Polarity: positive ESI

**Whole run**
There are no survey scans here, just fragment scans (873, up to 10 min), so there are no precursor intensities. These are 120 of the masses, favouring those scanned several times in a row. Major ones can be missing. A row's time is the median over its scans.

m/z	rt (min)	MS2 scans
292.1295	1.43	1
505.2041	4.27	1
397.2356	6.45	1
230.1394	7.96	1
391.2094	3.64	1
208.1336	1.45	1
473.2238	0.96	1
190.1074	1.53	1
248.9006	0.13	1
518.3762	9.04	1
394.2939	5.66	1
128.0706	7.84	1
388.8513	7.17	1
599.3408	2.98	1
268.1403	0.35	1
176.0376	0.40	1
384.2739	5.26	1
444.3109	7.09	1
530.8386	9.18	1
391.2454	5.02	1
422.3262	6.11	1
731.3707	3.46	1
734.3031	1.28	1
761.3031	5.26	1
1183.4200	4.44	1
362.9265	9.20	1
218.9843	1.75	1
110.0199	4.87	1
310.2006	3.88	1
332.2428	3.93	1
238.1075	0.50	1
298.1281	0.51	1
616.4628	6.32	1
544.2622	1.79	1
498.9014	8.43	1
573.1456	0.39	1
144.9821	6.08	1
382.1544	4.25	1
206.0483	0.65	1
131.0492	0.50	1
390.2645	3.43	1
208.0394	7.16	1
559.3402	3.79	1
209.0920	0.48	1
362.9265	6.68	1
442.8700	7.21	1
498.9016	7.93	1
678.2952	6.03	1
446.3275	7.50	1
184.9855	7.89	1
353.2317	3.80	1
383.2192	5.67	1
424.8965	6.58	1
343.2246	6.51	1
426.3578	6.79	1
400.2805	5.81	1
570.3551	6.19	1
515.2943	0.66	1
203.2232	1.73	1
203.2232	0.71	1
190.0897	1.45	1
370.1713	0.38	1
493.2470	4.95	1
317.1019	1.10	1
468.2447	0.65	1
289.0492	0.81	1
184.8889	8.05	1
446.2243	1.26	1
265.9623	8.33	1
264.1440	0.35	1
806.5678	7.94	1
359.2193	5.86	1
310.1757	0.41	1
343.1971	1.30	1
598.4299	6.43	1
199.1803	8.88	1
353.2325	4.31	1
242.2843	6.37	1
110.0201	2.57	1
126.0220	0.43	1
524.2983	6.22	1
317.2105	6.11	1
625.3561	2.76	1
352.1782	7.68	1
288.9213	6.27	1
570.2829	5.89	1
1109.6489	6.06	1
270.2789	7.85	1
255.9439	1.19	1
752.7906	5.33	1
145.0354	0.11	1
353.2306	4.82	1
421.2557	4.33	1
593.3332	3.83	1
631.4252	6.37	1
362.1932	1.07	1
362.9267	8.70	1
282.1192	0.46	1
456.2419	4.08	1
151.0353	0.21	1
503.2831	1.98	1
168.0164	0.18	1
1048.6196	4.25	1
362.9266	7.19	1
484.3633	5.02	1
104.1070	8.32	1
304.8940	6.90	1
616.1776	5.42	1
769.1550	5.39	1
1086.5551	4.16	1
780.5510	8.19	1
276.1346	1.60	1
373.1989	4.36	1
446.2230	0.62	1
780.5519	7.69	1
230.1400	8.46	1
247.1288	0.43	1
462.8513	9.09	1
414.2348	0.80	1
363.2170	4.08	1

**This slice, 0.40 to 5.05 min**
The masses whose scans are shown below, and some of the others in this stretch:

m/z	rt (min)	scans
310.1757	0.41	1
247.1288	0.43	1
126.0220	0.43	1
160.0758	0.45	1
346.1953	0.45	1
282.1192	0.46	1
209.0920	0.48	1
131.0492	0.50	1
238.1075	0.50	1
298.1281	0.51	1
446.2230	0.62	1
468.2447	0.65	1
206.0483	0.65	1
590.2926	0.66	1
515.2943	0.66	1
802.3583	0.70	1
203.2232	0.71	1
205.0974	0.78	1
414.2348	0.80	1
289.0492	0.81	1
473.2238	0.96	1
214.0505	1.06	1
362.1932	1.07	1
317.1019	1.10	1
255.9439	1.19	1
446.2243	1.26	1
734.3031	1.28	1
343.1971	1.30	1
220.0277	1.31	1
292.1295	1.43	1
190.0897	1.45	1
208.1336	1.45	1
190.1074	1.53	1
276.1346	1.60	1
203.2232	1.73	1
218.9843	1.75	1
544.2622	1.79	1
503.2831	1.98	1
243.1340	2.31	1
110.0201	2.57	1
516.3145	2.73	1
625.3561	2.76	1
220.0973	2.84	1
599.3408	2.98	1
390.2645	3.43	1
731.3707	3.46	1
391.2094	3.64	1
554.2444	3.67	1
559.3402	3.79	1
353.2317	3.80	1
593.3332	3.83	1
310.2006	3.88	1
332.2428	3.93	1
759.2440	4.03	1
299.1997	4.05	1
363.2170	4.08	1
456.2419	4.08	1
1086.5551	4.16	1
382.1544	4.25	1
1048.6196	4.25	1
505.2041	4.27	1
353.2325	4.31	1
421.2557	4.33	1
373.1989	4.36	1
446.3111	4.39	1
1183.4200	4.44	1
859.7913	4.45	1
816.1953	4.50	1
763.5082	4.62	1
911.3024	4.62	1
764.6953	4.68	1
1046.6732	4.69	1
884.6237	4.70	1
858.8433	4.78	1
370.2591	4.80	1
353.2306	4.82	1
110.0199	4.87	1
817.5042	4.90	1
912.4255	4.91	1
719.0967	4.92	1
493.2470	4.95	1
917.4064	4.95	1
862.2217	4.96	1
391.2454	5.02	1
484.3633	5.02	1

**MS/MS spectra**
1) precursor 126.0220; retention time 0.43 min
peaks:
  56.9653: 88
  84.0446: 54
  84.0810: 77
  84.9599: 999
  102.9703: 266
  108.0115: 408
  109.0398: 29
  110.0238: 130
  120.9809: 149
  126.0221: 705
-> [M+H]+ of C2H7NO3S: Taurine, NCCS(=O)(=O)O. Much of the strong signal is not assigned to this ion.

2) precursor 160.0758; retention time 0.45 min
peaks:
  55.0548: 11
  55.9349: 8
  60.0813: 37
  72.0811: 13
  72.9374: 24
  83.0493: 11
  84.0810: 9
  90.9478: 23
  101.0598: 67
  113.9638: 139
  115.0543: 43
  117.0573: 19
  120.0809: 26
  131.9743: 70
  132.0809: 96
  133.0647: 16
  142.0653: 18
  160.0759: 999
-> Composition C10H10NO+; not identified further.

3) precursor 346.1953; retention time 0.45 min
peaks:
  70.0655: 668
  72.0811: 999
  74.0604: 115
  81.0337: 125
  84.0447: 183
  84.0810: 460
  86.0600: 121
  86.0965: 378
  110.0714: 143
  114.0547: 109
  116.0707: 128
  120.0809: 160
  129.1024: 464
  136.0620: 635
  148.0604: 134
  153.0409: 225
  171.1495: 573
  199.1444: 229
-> Tentative composition C15H28N3O6+. A better scan would help confirm this. (p = 0.72).
Peak assignments:
m/z 70.0655 C4H8N+
m/z 72.0811 C4H10N+
m/z 74.0604 C3H8NO+
m/z 81.0337 C5H5O+
m/z 84.0447 C4H6NO+
m/z 84.0810 C5H10N+
m/z 86.0600 C4H8NO+
m/z 86.0965 C5H12N+
m/z 110.0714 C5H8N3+
m/z 114.0547 C5H8NO2+
m/z 116.0707 C5H10NO2+
m/z 120.0809 C8H10N+
m/z 129.1024 C6H13N2O+
m/z 148.0604 C5H10NO4+
m/z 171.1495 C9H19N2O+
m/z 199.1444 C10H19N2O2+
Chance of each structure for C15H27N3O6 [M+H]+:
Val-Leu-Asp, CC(C)CC(NC(=O)C(N)C(C)C)C(=O)NC(CC(=O)O)C(=O)O 7%
Val-Ile-Asp, CCC(C)C(NC(=O)C(N)C(C)C)C(=O)NC(CC(=O)O)C(=O)O 3%
not listed 90%

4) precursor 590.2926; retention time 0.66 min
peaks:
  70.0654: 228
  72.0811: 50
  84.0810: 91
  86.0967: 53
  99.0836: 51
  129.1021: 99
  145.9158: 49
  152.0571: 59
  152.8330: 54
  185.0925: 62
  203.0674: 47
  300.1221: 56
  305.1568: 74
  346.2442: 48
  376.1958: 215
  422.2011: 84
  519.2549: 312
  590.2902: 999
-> Ion C25H41N7NaO8+, likely [M+Na]+ of C25H41N7O8; structure open. This ion alone may not settle the call. (p = 0.80).
Peak assignments:
m/z 70.0654 C4H8N+
m/z 72.0811 C4H10N+
m/z 84.0810 C5H10N+
m/z 86.0967 C5H12N+
m/z 129.1021 C6H13N2O+
m/z 152.0571 C5H6N5O+
m/z 185.0925 C8H13N2O3+
m/z 590.2902 C25H41N7NaO8+ precursor

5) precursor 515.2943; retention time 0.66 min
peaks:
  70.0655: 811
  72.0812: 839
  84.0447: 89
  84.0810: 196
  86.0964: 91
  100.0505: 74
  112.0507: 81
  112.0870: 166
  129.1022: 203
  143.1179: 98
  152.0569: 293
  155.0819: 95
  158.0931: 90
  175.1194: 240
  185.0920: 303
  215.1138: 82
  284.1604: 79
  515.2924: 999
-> Low-mass fragments fit 155.0819 C7H11N2O2+, 143.1179 C7H15N2O+, 112.0870 C5H10N3+, 112.0507 C4H6N3O+, 100.0505 C3H6N3O+, 86.0964 C5H12N+, 84.0810 C5H10N+, 84.0447 C4H6NO+, 72.0812 C4H10N+, 70.0655 C4H8N+.

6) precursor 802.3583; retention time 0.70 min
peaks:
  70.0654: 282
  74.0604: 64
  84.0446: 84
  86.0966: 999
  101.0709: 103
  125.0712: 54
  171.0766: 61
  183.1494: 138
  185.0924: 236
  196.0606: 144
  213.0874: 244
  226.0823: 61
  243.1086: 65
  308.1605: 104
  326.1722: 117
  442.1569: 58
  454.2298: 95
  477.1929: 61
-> Ion C32H52N9O15+, likely [M+H]+ of C32H51N9O15; structure open. (p = 0.76).
Peak assignments:
m/z 70.0654 C4H8N+
m/z 74.0604 C3H8NO+
m/z 84.0446 C4H6NO+
m/z 86.0966 C5H12N+
m/z 101.0709 C4H9N2O+
m/z 125.0712 C6H9N2O+
m/z 171.0766 C7H11N2O3+
m/z 183.1494 C10H19N2O+
m/z 185.0924 C8H13N2O3+
m/z 196.0606 C9H10NO4+
m/z 213.0874 C9H13N2O4+
m/z 226.0823 C9H12N3O4+
m/z 308.1605 C15H22N3O4+
Chance of each structure for C32H51N9O15 [M+H]+:
CCC(C)C(NC(=O)C1CCCN1C(=O)C(N)CC(=O)O)C(=O)NC(CCC(N)=O)C(=O)NC(CC(N)=O)C(=O)NC(C(=O)NC(CC(=O)O)C(=O)O)C(C)O (in silico) 17%
not listed 83%

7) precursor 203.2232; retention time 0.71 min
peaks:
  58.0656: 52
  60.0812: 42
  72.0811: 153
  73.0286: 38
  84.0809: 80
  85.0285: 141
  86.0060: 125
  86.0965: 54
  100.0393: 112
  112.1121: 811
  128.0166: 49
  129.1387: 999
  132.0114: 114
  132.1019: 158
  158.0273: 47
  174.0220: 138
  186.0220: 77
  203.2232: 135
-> [M+H]+ of C10H26N4: Spermine, NCCCNCCCCNCCCN. Much of the strong signal is not assigned to this ion.

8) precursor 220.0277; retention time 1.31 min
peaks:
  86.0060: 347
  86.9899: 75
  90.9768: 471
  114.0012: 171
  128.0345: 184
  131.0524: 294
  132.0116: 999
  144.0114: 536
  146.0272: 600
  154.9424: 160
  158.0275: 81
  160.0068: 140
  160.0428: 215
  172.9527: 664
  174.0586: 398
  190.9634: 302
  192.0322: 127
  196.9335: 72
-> Tentative composition C7H10NO5S+. (p = 0.80).
Peak assignments:
m/z 86.0060 C3H4NS+
m/z 86.9899 C3H3OS+
m/z 114.0012 C4H4NOS+
m/z 128.0345 C5H6NO3+
m/z 132.0116 C4H6NO2S+
m/z 144.0114 C5H6NO2S+
m/z 146.0272 C5H8NO2S+
m/z 158.0275 C6H8NO2S+
m/z 160.0068 C5H6NO3S+
m/z 192.0322 C6H10NO4S+

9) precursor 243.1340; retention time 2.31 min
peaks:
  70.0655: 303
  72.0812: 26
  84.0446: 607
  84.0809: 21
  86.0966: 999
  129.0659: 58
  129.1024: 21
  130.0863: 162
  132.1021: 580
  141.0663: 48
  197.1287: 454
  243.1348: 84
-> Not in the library, but it fragments like Pyroglutamylvaline (CC(C)C(NC(=O)C1CCC(=O)N1)C(=O)O) offset by +14.0157 = +CH2. Formula C11H18N2O4, [M+H]+. Most simply one more CH2 (methylated form or homolog), position undetermined. The link is tentative.
Peak assignments:
m/z 70.0655 C4H8N+
m/z 72.0812 C4H10N+
m/z 84.0446 C4H6NO+
m/z 84.0809 C5H10N+
m/z 86.0966 C5H12N+
m/z 129.0659 C5H9N2O2+
m/z 130.0863 C6H12NO2+
m/z 132.1021 C6H14NO2+
m/z 197.1287 C10H17N2O2+
m/z 243.1348 C11H19N2O4+ precursor

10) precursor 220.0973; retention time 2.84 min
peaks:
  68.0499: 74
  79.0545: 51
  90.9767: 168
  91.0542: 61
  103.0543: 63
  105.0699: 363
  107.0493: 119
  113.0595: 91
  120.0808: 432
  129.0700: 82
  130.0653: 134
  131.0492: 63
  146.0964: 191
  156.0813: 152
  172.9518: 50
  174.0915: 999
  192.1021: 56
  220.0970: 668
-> Composition C12H14NO3+; not identified further. (p = 1.00).
Peak assignments:
m/z 68.0499 C4H6N+
m/z 79.0545 C6H7+
m/z 91.0542 C7H7+
m/z 103.0543 C8H7+
m/z 105.0699 C8H9+
m/z 107.0493 C7H7O+
m/z 113.0595 C6H9O2+
m/z 120.0808 C8H10N+
m/z 129.0700 C10H9+
m/z 130.0653 C9H8N+
m/z 131.0492 C9H7O+
m/z 146.0964 C10H12N+
m/z 156.0813 C11H10N+
m/z 174.0915 C11H12NO+
m/z 192.1021 C11H14NO2+
m/z 220.0970 C12H14NO3+ precursor

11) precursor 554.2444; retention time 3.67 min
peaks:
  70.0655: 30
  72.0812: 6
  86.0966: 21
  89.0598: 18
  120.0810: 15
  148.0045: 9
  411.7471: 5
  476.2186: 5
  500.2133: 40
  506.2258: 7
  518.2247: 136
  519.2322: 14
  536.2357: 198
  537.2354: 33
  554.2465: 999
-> C23H40NO14+ fits the precursor's mass; [M+H]+ of C23H39NO14. Structure not assigned.
Peak assignments:
m/z 70.0655 C4H8N+
m/z 86.0966 C5H12N+
m/z 89.0598 C4H9O2+
m/z 120.0810 C8H10N+
m/z 500.2133 C23H34NO11+
m/z 518.2247 C23H36NO12+
m/z 536.2357 C23H38NO13+
m/z 554.2465 C23H40NO14+ precursor

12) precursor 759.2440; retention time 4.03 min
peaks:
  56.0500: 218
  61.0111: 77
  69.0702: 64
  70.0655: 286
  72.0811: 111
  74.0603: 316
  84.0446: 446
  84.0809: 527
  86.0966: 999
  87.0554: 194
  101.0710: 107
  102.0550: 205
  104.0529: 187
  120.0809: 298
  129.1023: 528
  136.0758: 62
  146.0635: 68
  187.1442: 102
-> Level 4: C24H47N4O21S+.
Peak assignments:
m/z 56.0500 C3H6N+
m/z 61.0111 C2H5S+
m/z 69.0702 C5H9+
m/z 70.0655 C4H8N+
m/z 72.0811 C4H10N+
m/z 74.0603 C3H8NO+
m/z 84.0446 C4H6NO+
m/z 84.0809 C5H10N+
m/z 86.0966 C5H12N+
m/z 87.0554 C3H7N2O+
m/z 101.0710 C4H9N2O+
m/z 102.0550 C4H8NO2+
m/z 104.0529 C4H10NS+
m/z 120.0809 C8H10N+
m/z 129.1023 C6H13N2O+
m/z 136.0758 C8H10NO+
m/z 146.0635 C6H12NOS+
m/z 187.1442 C9H19N2O2+

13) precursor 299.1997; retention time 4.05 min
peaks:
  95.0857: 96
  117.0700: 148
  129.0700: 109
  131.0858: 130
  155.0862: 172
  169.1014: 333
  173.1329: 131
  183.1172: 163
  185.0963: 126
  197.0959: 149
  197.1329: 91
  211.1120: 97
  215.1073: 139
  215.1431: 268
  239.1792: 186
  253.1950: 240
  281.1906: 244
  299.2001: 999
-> Composition C20H27O2+; not identified further. (p = 1.00).
Peak assignments:
m/z 95.0857 C7H11+
m/z 117.0700 C9H9+
m/z 129.0700 C10H9+
m/z 131.0858 C10H11+
m/z 155.0862 C12H11+
m/z 169.1014 C13H13+
m/z 173.1329 C13H17+
m/z 183.1172 C14H15+
m/z 185.0963 C13H13O+
m/z 197.0959 C14H13O+
m/z 197.1329 C15H17+
m/z 211.1120 C15H15O+
m/z 215.1073 C14H15O2+
m/z 215.1431 C15H19O+
m/z 239.1792 C18H23+
m/z 253.1950 C19H25+
m/z 281.1906 C20H25O+
m/z 299.2001 C20H27O2+ precursor

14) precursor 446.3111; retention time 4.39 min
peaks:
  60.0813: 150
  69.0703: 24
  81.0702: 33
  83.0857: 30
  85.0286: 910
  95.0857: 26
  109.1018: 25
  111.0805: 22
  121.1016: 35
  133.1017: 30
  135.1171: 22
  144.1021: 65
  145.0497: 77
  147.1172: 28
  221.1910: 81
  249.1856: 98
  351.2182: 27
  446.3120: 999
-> Ion C23H44NO7+, likely [M+H]+ of C23H43NO7; structure open. (p = 0.98). Class: Fatty Acyls.
Peak assignments:
m/z 60.0813 C3H10N+
m/z 85.0286 C4H5O2+
m/z 144.1021 C7H14NO2+
m/z 145.0497 C6H9O4+
m/z 221.1910 C15H25O+
m/z 446.3120 C23H44NO7+ precursor

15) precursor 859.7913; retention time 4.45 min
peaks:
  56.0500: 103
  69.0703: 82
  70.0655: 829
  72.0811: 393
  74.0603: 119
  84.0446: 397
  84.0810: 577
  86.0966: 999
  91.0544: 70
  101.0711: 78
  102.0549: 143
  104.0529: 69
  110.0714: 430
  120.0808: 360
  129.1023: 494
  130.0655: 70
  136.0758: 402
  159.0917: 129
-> Low-mass fragments fit 159.0917 C10H11N2+, 136.0758 C8H10NO+, 130.0655 C9H8N+, 129.1023 C6H13N2O+, 120.0808 C8H10N+, 110.0714 C5H8N3+, 102.0549 C4H8NO2+, 101.0711 C4H9N2O+, 91.0544 C7H7+, 86.0966 C5H12N+, 84.0810 C5H10N+, 84.0446 C4H6NO+, 74.0603 C3H8NO+, 72.0811 C4H10N+, 70.0655 C4H8N+, 69.0703 C5H9+, 56.0500 C3H6N+.

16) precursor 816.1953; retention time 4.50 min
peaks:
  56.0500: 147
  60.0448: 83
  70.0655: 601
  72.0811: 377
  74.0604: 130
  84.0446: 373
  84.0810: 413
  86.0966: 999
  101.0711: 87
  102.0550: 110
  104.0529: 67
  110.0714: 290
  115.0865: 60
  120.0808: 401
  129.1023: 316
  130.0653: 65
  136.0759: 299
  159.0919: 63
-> Low-mass fragments fit 159.0919 C10H11N2+, 136.0759 C8H10NO+, 130.0653 C9H8N+, 129.1023 C6H13N2O+, 120.0808 C8H10N+, 115.0865 C5H11N2O+, 110.0714 C5H8N3+, 102.0550 C4H8NO2+, 101.0711 C4H9N2O+, 86.0966 C5H12N+, 84.0810 C5H10N+, 84.0446 C4H6NO+, 74.0604 C3H8NO+, 72.0811 C4H10N+, 70.0655 C4H8N+, 60.0448 C2H6NO+, 56.0500 C3H6N+.

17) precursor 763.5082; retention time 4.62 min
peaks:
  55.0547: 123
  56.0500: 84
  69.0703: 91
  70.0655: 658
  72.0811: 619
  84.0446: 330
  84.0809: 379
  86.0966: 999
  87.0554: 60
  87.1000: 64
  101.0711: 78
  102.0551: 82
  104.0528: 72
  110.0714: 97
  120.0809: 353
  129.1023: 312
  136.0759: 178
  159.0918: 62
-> Low-mass fragments fit 159.0918 C10H11N2+, 136.0759 C8H10NO+, 129.1023 C6H13N2O+, 120.0809 C8H10N+, 110.0714 C5H8N3+, 102.0551 C4H8NO2+, 101.0711 C4H9N2O+, 87.0554 C3H7N2O+, 86.0966 C5H12N+, 84.0809 C5H10N+, 84.0446 C4H6NO+, 72.0811 C4H10N+, 70.0655 C4H8N+, 69.0703 C5H9+, 56.0500 C3H6N+, 55.0547 C4H7+.

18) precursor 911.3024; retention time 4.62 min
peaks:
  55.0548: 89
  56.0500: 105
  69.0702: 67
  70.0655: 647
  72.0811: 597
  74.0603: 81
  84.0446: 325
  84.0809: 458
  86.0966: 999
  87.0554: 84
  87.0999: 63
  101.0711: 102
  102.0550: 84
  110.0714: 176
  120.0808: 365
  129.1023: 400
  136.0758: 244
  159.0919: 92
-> Low-mass fragments fit 159.0919 C10H11N2+, 136.0758 C8H10NO+, 129.1023 C6H13N2O+, 120.0808 C8H10N+, 110.0714 C5H8N3+, 102.0550 C4H8NO2+, 101.0711 C4H9N2O+, 87.0554 C3H7N2O+, 86.0966 C5H12N+, 84.0809 C5H10N+, 84.0446 C4H6NO+, 74.0603 C3H8NO+, 72.0811 C4H10N+, 70.0655 C4H8N+, 69.0702 C5H9+, 56.0500 C3H6N+, 55.0548 C4H7+.

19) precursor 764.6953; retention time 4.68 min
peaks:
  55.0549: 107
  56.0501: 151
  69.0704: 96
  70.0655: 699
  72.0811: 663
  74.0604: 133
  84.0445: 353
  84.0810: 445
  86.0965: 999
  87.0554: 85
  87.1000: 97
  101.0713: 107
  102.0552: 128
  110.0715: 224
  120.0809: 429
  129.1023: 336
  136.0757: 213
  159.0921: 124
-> Low-mass fragments fit 159.0921 C10H11N2+, 136.0757 C8H10NO+, 129.1023 C6H13N2O+, 120.0809 C8H10N+, 110.0715 C5H8N3+, 102.0552 C4H8NO2+, 101.0713 C4H9N2O+, 87.0554 C3H7N2O+, 86.0965 C5H12N+, 84.0810 C5H10N+, 84.0445 C4H6NO+, 74.0604 C3H8NO+, 72.0811 C4H10N+, 70.0655 C4H8N+, 69.0704 C5H9+, 56.0501 C3H6N+, 55.0549 C4H7+.

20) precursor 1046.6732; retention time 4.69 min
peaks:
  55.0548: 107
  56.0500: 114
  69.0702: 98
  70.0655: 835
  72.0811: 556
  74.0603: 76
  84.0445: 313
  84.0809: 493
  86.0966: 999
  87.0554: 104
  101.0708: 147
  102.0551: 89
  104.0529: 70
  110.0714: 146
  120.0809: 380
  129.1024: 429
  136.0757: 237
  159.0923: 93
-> Low-mass fragments fit 159.0923 C10H11N2+, 136.0757 C8H10NO+, 129.1024 C6H13N2O+, 120.0809 C8H10N+, 110.0714 C5H8N3+, 102.0551 C4H8NO2+, 101.0708 C4H9N2O+, 87.0554 C3H7N2O+, 86.0966 C5H12N+, 84.0809 C5H10N+, 84.0445 C4H6NO+, 74.0603 C3H8NO+, 72.0811 C4H10N+, 70.0655 C4H8N+, 69.0702 C5H9+, 56.0500 C3H6N+, 55.0548 C4H7+.

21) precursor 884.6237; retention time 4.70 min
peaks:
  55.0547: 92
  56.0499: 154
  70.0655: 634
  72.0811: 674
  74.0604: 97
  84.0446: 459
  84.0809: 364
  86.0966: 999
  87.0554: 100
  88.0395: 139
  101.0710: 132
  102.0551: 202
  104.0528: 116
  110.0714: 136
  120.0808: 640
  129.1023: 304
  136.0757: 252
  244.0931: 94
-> Low-mass fragments fit 136.0757 C8H10NO+, 129.1023 C6H13N2O+, 120.0808 C8H10N+, 110.0714 C5H8N3+, 102.0551 C4H8NO2+, 101.0710 C4H9N2O+, 88.0395 C3H6NO2+, 87.0554 C3H7N2O+, 86.0966 C5H12N+, 84.0809 C5H10N+, 84.0446 C4H6NO+, 74.0604 C3H8NO+, 72.0811 C4H10N+, 70.0655 C4H8N+, 56.0499 C3H6N+, 55.0547 C4H7+.

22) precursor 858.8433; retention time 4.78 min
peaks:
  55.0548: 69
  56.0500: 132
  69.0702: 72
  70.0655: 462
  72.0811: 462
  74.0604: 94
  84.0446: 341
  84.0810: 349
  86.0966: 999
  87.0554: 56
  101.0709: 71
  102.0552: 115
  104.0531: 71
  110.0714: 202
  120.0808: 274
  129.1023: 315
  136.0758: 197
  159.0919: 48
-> Low-mass fragments fit 136.0758 C8H10NO+, 129.1023 C6H13N2O+, 120.0808 C8H10N+, 110.0714 C5H8N3+, 102.0552 C4H8NO2+, 101.0709 C4H9N2O+, 87.0554 C3H7N2O+, 86.0966 C5H12N+, 84.0810 C5H10N+, 84.0446 C4H6NO+, 74.0604 C3H8NO+, 72.0811 C4H10N+, 70.0655 C4H8N+, 69.0702 C5H9+, 56.0500 C3H6N+, 55.0548 C4H7+.

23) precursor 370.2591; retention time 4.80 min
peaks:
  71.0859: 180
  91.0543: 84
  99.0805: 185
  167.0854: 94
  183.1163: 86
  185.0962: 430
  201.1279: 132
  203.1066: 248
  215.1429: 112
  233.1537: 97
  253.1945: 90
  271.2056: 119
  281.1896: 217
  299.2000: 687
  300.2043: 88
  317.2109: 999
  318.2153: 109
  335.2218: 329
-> Ion C20H36NO5+, likely [M+NH4]+ of C20H32O5; structure open. (p = 0.96).
Peak assignments:
m/z 71.0859 C5H11+
m/z 91.0543 C7H7+
m/z 99.0805 C6H11O+
m/z 167.0854 C13H11+
m/z 183.1163 C14H15+
m/z 185.0962 C13H13O+
m/z 201.1279 C14H17O+
m/z 203.1066 C13H15O2+
m/z 253.1945 C19H25+
m/z 271.2056 C19H27O+
m/z 281.1896 C20H25O+
m/z 299.2000 C20H27O2+
m/z 317.2109 C20H29O3+
m/z 335.2218 C20H31O4+
Chance of each structure for C20H32O5 [M+NH4]+:
13,14-dihydro-15-keto Prostaglandin E2, CCCCCC(=O)CCC1C(O)CC(=O)C1CC=CCCCC(=O)O 16%
not listed 84%

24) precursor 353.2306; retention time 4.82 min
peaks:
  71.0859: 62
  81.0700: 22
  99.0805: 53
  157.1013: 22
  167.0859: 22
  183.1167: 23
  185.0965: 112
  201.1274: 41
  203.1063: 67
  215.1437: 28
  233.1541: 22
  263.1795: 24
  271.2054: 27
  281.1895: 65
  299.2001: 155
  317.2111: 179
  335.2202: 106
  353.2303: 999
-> [M+H]+ of C20H32O5. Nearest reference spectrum 13,14-dihydro-15-keto Prostaglandin D2, CCCCCC(=O)CCC1C(=O)CC(O)C1CC=CCCCC(=O)O; the fit is partial, so an isomer is as likely. The isomer 15-keto Prostaglandin E1 (CCCCCC(=O)C=CC1C(O)CC(=O)C1CCCCCCC(=O)O) fits about as well.
Peak assignments:
m/z 71.0859 C5H11+
m/z 99.0805 C6H11O+
m/z 157.1013 C12H13+
m/z 183.1167 C14H15+
m/z 185.0965 C13H13O+
m/z 233.1541 C15H21O2+
m/z 281.1895 C20H25O+
m/z 299.2001 C20H27O2+
m/z 317.2111 C20H29O3+
m/z 353.2303 C20H33O5+ precursor

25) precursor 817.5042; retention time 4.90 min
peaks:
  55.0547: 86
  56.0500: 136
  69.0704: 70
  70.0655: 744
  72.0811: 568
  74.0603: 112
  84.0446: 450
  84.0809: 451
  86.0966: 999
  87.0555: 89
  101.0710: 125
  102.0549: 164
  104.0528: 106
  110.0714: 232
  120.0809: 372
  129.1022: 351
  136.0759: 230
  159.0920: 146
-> Low-mass fragments fit 159.0920 C10H11N2+, 136.0759 C8H10NO+, 129.1022 C6H13N2O+, 120.0809 C8H10N+, 110.0714 C5H8N3+, 102.0549 C4H8NO2+, 101.0710 C4H9N2O+, 87.0555 C3H7N2O+, 86.0966 C5H12N+, 84.0809 C5H10N+, 84.0446 C4H6NO+, 74.0603 C3H8NO+, 72.0811 C4H10N+, 70.0655 C4H8N+, 69.0704 C5H9+, 56.0500 C3H6N+, 55.0547 C4H7+.

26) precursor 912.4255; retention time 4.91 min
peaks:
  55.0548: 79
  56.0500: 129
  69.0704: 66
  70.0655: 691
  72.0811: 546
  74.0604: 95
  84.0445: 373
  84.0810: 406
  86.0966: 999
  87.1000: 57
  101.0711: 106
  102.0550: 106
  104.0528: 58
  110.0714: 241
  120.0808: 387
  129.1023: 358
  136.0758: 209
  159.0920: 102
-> Low-mass fragments fit 159.0920 C10H11N2+, 136.0758 C8H10NO+, 129.1023 C6H13N2O+, 120.0808 C8H10N+, 110.0714 C5H8N3+, 102.0550 C4H8NO2+, 101.0711 C4H9N2O+, 86.0966 C5H12N+, 84.0810 C5H10N+, 84.0445 C4H6NO+, 74.0604 C3H8NO+, 72.0811 C4H10N+, 70.0655 C4H8N+, 69.0704 C5H9+, 56.0500 C3H6N+, 55.0548 C4H7+.

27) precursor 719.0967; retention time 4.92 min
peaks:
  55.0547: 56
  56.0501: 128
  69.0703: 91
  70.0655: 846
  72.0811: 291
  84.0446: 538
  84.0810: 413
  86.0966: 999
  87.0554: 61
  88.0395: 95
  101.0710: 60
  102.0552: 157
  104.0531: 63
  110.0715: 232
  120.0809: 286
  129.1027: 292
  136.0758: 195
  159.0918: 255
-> Low-mass fragments fit 159.0918 C10H11N2+, 136.0758 C8H10NO+, 129.1027 C6H13N2O+, 120.0809 C8H10N+, 102.0552 C4H8NO2+, 101.0710 C4H9N2O+, 88.0395 C3H6NO2+, 87.0554 C3H7N2O+, 86.0966 C5H12N+, 84.0810 C5H10N+, 84.0446 C4H6NO+, 72.0811 C4H10N+, 70.0655 C4H8N+, 69.0703 C5H9+, 56.0501 C3H6N+, 55.0547 C4H7+.

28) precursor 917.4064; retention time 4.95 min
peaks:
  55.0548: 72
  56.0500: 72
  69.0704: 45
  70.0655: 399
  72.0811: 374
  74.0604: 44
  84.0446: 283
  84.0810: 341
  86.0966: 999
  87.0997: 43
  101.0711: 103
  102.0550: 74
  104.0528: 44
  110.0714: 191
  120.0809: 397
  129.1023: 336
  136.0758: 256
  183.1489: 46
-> Low-mass fragments fit 136.0758 C8H10NO+, 129.1023 C6H13N2O+, 120.0809 C8H10N+, 110.0714 C5H8N3+, 102.0550 C4H8NO2+, 101.0711 C4H9N2O+, 86.0966 C5H12N+, 84.0810 C5H10N+, 84.0446 C4H6NO+, 72.0811 C4H10N+, 70.0655 C4H8N+, 56.0500 C3H6N+, 55.0548 C4H7+.

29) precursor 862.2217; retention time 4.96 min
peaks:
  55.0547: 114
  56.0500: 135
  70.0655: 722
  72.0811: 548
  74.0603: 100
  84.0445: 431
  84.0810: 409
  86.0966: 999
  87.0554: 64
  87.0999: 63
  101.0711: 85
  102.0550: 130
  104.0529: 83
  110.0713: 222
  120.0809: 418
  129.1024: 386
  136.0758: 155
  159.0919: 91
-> Low-mass fragments fit 159.0919 C10H11N2+, 136.0758 C8H10NO+, 129.1024 C6H13N2O+, 120.0809 C8H10N+, 110.0713 C5H8N3+, 102.0550 C4H8NO2+, 101.0711 C4H9N2O+, 87.0554 C3H7N2O+, 86.0966 C5H12N+, 84.0810 C5H10N+, 84.0445 C4H6NO+, 74.0603 C3H8NO+, 72.0811 C4H10N+, 70.0655 C4H8N+, 56.0500 C3H6N+, 55.0547 C4H7+.

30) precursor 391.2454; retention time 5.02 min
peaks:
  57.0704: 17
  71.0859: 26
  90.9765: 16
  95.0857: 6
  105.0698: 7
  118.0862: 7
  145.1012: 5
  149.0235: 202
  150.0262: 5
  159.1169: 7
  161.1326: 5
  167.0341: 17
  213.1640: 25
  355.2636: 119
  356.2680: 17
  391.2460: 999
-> Composition C21H36NaO5+; not identified further. This ion alone may not settle the call. (p = 0.93).
Peak assignments:
m/z 57.0704 C4H9+
m/z 71.0859 C5H11+
m/z 149.0235 C8H5O3+
m/z 167.0341 C8H7O4+
m/z 213.1640 C16H21+
m/z 391.2460 C21H36NaO5+ precursor

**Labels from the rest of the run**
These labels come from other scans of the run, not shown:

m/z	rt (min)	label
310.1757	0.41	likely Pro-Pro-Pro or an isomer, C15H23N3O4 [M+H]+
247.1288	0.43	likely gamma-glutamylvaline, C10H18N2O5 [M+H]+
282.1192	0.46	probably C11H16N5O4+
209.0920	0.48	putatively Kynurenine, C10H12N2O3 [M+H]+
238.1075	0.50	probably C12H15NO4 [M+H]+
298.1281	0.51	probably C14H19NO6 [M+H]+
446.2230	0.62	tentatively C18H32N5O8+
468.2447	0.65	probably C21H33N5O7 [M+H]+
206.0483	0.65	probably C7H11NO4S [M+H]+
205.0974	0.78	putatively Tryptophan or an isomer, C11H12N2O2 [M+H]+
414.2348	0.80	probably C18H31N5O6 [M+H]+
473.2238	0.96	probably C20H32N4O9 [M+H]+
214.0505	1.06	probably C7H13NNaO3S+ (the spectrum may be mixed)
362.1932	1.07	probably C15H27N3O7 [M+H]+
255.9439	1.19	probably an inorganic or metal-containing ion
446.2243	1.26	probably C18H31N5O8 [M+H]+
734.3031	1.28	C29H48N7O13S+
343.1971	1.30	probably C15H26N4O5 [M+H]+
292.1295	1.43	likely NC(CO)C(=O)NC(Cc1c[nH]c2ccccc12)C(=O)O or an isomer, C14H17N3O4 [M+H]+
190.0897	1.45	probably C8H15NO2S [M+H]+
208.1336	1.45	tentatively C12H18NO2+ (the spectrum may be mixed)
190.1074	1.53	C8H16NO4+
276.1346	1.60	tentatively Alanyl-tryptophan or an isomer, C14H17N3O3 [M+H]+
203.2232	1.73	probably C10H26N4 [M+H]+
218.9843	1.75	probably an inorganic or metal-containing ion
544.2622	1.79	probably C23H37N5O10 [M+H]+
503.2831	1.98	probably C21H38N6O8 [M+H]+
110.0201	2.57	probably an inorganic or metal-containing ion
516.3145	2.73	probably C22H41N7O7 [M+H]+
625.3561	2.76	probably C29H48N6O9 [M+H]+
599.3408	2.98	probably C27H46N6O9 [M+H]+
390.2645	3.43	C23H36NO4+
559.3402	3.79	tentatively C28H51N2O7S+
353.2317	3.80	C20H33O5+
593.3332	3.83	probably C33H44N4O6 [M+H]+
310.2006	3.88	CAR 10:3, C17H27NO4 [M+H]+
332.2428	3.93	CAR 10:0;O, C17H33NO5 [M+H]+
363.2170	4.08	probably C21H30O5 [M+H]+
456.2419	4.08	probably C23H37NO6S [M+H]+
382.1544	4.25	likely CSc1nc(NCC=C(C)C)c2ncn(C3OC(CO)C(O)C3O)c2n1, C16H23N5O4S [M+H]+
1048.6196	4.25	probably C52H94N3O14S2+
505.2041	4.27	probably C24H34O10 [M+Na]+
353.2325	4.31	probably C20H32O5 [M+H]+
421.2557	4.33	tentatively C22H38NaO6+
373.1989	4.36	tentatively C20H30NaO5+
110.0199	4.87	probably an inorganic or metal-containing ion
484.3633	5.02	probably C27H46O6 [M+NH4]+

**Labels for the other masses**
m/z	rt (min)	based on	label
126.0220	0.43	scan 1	likely Taurine, C2H7NO3S [M+H]+ (the spectrum may be mixed)
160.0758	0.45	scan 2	probably C10H10NO+
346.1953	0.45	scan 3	tentatively C15H28N3O6+
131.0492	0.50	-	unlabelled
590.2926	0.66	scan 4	probably C25H41N7O8 [M+Na]+
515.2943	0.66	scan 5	unlabelled
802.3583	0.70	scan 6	probably C32H51N9O15 [M+H]+
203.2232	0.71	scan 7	likely Spermine, C10H26N4 [M+H]+ (the spectrum may be mixed)
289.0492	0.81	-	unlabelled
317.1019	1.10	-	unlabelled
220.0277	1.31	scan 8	tentatively C7H10NO5S+
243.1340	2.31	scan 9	probably C11H18N2O4 [M+H]+
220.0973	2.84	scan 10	C12H14NO3+
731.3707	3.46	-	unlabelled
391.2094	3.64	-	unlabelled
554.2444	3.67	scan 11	probably C23H39NO14 [M+H]+
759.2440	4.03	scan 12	C24H47N4O21S+
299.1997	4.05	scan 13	C20H27O2+
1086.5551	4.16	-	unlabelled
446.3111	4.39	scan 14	probably C23H43NO7 [M+H]+
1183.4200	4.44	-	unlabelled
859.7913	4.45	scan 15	unlabelled
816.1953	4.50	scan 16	unlabelled
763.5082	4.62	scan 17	unlabelled
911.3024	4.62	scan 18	unlabelled
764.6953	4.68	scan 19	unlabelled
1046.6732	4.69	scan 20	unlabelled
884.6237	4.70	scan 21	unlabelled
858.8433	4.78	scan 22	unlabelled
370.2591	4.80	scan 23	probably C20H32O5 [M+NH4]+
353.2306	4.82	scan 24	tentatively 13,14-dihydro-15-keto Prostaglandin D2 or an isomer, C20H32O5 [M+H]+
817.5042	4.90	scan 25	unlabelled
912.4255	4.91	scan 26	unlabelled
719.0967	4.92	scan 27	unlabelled
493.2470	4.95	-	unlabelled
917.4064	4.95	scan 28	unlabelled
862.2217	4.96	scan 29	unlabelled
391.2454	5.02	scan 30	probably C21H36NaO5+